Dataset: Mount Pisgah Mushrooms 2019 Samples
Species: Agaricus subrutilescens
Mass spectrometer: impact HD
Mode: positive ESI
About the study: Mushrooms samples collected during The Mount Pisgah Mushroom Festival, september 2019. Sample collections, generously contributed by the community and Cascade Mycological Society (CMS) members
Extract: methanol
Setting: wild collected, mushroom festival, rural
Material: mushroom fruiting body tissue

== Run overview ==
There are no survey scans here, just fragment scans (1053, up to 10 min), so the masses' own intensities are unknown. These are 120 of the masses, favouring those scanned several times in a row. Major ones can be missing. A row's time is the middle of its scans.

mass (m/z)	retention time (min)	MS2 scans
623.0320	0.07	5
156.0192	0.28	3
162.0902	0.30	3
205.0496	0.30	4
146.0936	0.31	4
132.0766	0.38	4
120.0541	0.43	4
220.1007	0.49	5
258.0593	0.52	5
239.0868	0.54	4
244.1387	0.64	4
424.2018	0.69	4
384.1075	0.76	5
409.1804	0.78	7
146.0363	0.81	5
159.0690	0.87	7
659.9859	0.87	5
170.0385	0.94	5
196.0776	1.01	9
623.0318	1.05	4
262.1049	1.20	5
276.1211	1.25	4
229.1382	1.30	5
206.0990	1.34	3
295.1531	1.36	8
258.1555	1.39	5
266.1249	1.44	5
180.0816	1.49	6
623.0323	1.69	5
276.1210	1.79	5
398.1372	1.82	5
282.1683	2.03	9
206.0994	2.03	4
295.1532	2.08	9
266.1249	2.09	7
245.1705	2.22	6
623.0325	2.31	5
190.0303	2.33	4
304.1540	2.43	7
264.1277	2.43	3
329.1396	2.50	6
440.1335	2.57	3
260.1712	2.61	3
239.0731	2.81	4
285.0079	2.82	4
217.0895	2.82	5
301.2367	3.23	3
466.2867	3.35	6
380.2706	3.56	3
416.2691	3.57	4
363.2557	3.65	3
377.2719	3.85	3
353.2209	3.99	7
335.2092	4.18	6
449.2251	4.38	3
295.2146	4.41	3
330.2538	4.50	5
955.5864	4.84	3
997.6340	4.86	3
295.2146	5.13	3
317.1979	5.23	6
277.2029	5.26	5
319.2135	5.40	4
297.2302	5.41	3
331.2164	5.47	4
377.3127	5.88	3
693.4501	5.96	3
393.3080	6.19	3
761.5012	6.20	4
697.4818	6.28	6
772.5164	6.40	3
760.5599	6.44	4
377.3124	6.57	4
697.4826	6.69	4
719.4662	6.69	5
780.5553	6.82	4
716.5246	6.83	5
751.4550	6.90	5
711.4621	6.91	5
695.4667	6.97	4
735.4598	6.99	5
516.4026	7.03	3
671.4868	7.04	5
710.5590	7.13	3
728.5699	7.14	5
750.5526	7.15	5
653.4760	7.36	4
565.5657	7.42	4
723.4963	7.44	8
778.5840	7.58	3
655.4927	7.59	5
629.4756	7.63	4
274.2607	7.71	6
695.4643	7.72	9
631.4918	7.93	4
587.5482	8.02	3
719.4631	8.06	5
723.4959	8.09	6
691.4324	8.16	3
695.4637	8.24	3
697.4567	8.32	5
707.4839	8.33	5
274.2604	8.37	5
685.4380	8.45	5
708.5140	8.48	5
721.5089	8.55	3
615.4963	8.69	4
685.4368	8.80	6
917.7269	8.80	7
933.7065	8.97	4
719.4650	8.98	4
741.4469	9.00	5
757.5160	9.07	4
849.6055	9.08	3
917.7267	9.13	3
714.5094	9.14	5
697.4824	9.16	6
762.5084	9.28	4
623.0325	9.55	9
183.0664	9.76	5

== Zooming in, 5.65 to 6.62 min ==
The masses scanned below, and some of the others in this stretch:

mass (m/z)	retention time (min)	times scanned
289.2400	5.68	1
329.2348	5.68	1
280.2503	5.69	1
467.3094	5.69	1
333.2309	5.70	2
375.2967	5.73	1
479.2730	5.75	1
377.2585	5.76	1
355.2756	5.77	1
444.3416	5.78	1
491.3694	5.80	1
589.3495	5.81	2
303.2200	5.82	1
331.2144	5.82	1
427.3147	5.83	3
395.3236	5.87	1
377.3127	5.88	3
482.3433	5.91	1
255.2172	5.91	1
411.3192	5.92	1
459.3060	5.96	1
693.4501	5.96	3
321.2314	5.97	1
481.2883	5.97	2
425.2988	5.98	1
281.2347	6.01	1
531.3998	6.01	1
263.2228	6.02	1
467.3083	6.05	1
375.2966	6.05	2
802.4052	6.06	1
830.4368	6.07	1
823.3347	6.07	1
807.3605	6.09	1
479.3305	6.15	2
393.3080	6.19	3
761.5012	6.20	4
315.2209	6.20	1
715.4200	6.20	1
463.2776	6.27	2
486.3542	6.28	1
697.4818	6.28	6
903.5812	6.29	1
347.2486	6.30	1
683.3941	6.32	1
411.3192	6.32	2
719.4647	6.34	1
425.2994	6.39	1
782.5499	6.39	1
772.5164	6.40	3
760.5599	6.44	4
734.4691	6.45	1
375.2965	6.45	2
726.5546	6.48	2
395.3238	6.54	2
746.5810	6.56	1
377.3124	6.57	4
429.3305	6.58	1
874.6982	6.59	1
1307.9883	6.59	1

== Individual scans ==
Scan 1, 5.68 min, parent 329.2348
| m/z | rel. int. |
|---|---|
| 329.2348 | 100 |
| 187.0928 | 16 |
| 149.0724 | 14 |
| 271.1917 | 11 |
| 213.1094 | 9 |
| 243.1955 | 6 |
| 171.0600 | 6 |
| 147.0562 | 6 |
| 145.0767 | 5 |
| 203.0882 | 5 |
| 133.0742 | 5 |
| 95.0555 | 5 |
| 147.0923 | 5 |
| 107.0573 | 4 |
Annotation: No annotation.

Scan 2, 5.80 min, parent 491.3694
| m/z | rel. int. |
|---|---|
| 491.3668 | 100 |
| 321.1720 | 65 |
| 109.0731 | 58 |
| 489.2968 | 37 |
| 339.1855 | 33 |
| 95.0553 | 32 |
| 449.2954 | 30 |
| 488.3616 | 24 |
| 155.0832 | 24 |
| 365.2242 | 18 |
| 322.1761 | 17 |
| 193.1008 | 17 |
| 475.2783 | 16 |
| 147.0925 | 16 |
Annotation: No confident match or formula.

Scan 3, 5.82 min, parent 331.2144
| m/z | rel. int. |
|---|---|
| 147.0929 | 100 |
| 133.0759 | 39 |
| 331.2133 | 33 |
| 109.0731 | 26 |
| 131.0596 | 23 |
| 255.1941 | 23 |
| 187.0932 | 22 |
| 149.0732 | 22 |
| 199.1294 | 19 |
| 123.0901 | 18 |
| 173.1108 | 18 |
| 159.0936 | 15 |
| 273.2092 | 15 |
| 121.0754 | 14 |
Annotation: Low-mass fragments fit 133.0759 C8H9N2+, 131.0596 C8H7N2+, 121.0754 C7H9N2+.

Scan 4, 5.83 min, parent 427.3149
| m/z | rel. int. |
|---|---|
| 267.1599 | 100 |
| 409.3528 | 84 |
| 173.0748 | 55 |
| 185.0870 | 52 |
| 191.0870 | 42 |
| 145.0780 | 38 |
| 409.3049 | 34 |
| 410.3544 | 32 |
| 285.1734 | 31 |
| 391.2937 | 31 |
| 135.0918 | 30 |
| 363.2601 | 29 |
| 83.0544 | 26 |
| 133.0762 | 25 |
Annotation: Mass differences fit H2O to 409.3049, 2 H2O to 391.2937. Low-mass fragments fit 135.0918 C8H11N2+, 133.0762 C8H9N2+.

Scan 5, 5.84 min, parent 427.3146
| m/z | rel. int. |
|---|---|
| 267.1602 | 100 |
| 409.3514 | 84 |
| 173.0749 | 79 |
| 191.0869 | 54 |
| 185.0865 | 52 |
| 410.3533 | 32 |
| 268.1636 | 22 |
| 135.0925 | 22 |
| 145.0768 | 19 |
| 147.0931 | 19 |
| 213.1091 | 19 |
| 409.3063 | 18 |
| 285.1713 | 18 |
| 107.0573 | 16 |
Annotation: No confident match or formula.

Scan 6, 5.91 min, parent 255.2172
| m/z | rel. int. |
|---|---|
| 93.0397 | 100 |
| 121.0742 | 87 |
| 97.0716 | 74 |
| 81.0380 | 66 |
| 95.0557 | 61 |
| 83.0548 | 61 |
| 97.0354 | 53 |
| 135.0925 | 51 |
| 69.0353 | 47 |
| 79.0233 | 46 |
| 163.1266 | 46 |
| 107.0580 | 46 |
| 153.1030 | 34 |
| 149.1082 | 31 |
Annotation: Low-mass fragments fit 153.1030 C8H13N2O+.

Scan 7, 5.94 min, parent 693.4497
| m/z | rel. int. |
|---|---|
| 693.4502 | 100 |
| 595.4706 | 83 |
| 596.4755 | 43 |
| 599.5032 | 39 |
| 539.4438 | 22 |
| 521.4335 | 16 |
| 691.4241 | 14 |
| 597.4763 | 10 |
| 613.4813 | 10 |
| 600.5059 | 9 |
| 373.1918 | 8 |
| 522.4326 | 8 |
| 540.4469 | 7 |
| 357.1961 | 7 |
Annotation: Tentative composition C39H66O8P+. A better scan would help confirm this.

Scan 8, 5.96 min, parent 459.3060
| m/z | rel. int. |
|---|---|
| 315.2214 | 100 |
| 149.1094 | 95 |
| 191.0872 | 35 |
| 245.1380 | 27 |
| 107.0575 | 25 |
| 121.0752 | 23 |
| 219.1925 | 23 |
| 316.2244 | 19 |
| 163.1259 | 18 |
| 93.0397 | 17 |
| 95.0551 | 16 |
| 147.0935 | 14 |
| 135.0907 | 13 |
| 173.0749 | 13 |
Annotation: Low-mass fragments fit 121.0752 C7H9N2+.

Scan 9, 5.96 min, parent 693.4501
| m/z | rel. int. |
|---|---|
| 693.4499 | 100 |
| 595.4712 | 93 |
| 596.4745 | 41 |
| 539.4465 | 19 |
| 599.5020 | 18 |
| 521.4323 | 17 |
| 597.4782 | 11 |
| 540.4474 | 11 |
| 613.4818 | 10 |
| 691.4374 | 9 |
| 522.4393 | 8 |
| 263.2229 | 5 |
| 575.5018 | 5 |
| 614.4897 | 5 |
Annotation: Likely formula C39H65O8P ([M+H]+, ion C39H66O8P+). A better scan would help confirm this.
Peak assignments:
  693.4499 C39H66O8P+ (precursor)
  613.4818 C39H65O5+
  595.4712 C39H63O4+
  539.4465 C36H59O3+
  263.2229 C14H31O4+

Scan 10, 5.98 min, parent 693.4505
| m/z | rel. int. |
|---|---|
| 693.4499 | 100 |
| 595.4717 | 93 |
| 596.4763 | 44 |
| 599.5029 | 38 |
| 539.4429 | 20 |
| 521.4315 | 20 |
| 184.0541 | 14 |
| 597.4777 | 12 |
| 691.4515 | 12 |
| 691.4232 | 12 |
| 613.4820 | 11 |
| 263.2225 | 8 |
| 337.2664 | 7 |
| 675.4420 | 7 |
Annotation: Tentative composition C39H66O8P+. A better scan would help confirm this.

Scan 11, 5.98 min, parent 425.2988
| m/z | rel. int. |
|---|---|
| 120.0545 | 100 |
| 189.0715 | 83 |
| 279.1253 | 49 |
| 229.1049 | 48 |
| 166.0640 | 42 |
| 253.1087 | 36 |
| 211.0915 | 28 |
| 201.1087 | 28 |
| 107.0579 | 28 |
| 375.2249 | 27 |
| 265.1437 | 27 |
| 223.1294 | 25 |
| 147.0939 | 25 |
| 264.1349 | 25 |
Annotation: Unassigned.

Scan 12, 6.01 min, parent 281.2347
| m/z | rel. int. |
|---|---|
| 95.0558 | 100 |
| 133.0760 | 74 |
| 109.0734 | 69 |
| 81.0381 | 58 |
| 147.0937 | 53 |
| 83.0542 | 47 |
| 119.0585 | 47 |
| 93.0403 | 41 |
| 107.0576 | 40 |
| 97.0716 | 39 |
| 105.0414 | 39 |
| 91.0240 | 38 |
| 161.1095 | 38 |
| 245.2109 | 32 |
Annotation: Unknown.

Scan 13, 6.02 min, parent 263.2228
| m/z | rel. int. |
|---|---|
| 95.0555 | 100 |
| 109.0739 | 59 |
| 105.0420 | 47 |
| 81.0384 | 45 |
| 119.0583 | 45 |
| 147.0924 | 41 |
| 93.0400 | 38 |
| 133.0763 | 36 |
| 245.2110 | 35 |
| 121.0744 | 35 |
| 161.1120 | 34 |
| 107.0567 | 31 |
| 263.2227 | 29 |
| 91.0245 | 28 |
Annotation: Tentative composition C14H31O4+. May be an in-source fragment. Some main peaks are unassigned, so the spectrum may be mixed.

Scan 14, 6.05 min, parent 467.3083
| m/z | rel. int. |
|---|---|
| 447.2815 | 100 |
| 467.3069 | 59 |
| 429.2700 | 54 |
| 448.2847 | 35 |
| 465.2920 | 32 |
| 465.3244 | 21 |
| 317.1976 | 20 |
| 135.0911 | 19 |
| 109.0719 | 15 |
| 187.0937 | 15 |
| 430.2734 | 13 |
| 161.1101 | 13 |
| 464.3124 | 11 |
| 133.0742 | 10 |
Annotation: Low-mass fragments fit 135.0911 C8H11N2+.

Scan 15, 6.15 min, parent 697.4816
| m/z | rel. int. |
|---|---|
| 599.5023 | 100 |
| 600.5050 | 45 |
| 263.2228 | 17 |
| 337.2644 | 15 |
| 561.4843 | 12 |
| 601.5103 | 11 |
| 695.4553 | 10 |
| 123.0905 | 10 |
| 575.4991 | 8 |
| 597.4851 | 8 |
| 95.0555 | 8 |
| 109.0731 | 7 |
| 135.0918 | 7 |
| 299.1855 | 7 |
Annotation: Likely formula C39H69O8P ([M+H]+, ion C39H70O8P+). Likely class: Glycerophospholipids.
Peak assignments:
  599.5023 C39H67O4+
  597.4851 C39H65O4+
  299.1855 C16H27O5+
  263.2228 C14H31O4+

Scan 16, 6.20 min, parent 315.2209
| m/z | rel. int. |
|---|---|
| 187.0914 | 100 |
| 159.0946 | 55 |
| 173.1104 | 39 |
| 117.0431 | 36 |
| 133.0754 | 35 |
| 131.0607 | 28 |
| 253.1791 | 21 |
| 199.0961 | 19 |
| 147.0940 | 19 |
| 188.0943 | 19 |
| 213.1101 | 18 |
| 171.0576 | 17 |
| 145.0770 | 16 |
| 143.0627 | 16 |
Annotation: No annotation.

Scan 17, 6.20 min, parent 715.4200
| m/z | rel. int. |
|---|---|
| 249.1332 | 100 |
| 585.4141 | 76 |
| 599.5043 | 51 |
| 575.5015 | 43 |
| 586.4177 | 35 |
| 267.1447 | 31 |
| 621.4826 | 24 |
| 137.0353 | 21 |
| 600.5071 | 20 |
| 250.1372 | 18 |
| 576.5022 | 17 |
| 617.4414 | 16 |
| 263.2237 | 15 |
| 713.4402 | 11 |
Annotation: Tentative composition C37H64O11P+. This ion alone may not settle the call.
Peak assignments:
  617.4414 C37H61O7+
  267.1447 C11H23O7+
  249.1332 C11H21O6+
  137.0353 C4H10O3P+

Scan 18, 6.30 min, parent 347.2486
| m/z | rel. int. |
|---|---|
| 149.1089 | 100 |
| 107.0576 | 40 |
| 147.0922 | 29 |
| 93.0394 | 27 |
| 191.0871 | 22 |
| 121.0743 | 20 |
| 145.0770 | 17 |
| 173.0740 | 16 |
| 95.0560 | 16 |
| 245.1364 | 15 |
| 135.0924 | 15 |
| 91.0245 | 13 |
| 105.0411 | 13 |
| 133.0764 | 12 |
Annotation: Low-mass fragments fit 133.0764 C8H9N2+.

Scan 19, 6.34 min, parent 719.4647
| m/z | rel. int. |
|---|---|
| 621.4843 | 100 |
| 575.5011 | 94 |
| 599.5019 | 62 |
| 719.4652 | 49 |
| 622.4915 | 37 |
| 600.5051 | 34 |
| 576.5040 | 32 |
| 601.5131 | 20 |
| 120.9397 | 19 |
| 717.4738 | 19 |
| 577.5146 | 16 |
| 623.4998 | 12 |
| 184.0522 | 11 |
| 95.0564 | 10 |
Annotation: Comes out with scan 15, and the two masses fit one molecule, C39H69O8P, as [M+H]+ there and [M+Na]+ here. The ion is then C39H69NaO8P+.
Peak assignments:
  719.4652 C39H69NaO8P+ (precursor)
  623.4998 C39H68NaO4+
  622.4915 C39H67NaO4+•
  621.4843 C39H66NaO4+
  599.5019 C37H68NaO4+
  184.0522 C12H8O2+•

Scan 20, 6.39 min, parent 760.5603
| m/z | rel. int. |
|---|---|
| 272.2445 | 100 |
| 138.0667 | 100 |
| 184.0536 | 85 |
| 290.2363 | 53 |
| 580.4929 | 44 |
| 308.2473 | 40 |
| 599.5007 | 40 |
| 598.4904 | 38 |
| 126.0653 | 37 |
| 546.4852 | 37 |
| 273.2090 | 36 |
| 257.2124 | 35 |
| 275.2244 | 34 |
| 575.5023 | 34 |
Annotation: Mass differences fit C6H12O6 to 580.4929.

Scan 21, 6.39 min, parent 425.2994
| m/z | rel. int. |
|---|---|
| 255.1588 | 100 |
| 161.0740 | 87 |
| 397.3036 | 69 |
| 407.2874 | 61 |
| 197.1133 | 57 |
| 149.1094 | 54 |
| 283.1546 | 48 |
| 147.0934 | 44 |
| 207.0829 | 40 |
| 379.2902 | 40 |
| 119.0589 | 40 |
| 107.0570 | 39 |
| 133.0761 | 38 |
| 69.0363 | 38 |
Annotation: Mass differences fit H2O to 407.2874, CO to 397.3036. Low-mass fragments fit 133.0761 C8H9N2+.

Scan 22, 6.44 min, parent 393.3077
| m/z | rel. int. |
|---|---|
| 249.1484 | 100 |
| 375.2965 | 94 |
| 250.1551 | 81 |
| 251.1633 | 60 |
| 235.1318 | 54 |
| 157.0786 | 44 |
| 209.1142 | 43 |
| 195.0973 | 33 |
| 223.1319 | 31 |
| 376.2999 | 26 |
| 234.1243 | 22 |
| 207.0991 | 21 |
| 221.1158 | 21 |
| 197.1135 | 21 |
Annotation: Mass differences fit H2O to 375.2965.

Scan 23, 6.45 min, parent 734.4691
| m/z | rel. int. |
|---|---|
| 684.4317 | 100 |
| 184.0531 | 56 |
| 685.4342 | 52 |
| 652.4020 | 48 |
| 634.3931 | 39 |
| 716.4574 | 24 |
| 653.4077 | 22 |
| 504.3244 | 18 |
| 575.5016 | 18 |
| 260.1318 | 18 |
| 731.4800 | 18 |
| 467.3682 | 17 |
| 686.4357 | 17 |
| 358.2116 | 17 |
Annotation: Mass differences fit H2O to 716.4574.

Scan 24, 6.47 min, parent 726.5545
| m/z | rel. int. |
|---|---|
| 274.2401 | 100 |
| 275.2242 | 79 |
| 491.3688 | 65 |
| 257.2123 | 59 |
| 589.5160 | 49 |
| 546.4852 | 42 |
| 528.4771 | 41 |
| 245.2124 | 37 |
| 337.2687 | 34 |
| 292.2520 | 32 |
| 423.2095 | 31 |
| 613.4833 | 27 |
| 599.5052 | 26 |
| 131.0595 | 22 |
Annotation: Tentative composition C41H76NO9+. A better scan would help confirm this.

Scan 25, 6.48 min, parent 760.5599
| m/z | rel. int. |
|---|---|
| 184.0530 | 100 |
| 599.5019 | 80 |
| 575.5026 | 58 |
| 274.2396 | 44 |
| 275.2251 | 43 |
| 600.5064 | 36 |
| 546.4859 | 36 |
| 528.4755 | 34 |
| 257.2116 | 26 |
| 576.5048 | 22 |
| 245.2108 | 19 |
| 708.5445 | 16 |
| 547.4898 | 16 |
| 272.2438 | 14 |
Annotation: Unknown.

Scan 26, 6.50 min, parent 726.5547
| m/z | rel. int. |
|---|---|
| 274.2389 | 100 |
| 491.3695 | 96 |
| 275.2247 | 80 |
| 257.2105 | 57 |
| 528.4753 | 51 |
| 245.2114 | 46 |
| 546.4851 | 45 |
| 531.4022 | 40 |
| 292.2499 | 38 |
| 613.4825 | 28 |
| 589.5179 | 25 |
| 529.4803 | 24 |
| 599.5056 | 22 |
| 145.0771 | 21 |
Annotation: Tentatively the lipid HexCer 35:3;O3 (C41H75NO9, [M+H]+). A better scan would help confirm this.
Peak assignments:
  613.4825 C39H65O5+
  599.5056 C39H67O4+
  589.5179 C38H69O4+
  275.2247 C18H29NO+•
  274.2389 C15H32NO3+
  257.2105 C15H29O3+
  245.2114 C14H29O3+

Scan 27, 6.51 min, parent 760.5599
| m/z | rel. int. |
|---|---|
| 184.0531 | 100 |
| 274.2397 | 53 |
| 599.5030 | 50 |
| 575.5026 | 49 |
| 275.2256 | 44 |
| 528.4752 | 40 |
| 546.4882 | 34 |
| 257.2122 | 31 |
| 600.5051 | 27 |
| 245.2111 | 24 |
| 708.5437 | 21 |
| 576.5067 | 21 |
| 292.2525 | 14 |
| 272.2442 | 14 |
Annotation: No annotation.

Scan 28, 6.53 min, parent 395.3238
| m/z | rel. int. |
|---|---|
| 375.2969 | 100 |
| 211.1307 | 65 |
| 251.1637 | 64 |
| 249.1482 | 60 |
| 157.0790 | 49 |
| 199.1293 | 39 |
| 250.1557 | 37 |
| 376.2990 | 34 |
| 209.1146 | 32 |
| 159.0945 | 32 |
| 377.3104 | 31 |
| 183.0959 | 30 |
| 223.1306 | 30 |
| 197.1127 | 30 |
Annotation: No annotation.

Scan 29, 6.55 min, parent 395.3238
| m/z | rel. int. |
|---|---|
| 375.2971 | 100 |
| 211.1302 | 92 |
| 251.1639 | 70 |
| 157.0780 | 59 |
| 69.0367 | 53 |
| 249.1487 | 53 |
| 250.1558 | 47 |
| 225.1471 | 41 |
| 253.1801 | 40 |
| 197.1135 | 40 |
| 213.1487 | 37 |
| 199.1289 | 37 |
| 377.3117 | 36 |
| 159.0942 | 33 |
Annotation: Mass differences fit H2O to 377.3117.

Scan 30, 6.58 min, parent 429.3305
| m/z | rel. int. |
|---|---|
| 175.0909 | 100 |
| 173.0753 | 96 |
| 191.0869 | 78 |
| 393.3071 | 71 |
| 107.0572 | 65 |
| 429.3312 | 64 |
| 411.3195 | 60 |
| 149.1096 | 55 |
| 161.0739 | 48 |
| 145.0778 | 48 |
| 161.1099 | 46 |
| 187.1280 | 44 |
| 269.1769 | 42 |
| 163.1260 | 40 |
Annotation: Mass differences fit H2O to 411.3195, 2 H2O to 393.3071.

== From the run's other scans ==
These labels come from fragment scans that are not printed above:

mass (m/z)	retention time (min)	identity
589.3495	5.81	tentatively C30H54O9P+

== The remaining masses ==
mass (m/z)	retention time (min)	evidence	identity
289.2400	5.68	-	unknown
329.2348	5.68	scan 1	unknown
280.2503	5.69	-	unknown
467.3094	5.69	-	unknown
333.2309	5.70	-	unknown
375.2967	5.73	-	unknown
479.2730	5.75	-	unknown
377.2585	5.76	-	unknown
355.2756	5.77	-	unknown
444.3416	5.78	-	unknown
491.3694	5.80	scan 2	unknown
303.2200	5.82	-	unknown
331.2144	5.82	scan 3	unknown
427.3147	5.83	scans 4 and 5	unknown
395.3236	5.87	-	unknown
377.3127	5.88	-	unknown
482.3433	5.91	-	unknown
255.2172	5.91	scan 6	unknown
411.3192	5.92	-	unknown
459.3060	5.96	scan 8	unknown
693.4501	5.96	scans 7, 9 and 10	probably C39H65O8P [M+H]+
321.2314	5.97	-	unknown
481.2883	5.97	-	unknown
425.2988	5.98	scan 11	unknown
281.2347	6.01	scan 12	unknown
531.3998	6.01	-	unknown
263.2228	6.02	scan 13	tentatively C14H31O4+ (the spectrum may be mixed)
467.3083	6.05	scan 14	unknown
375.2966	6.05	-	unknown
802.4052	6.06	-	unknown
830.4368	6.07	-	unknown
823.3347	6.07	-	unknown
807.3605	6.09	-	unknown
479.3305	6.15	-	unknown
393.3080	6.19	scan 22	unknown
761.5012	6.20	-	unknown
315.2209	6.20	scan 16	unknown
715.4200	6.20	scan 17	tentatively C37H64O11P+
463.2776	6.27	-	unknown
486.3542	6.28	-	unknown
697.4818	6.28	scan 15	probably C39H69O8P [M+H]+
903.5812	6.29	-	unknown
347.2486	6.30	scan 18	unknown
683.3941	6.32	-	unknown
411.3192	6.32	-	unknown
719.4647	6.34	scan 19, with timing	probably [M+Na]+ of the molecule that gives 697.4818 (C39H69O8P)
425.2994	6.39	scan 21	unknown
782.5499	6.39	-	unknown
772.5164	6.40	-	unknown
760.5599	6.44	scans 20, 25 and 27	unknown
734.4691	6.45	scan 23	unknown
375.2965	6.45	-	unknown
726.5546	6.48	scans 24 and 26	tentatively HexCer 35:3;O3, C41H75NO9 [M+H]+
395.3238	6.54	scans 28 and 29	unknown
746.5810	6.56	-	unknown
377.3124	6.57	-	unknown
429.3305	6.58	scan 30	unknown
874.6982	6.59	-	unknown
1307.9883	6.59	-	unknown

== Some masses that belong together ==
- At 6.28 min, 2 masses probably come from one molecule, C39H69O8P: 697.4818 [M+H]+ and 719.4647 [M+Na]+.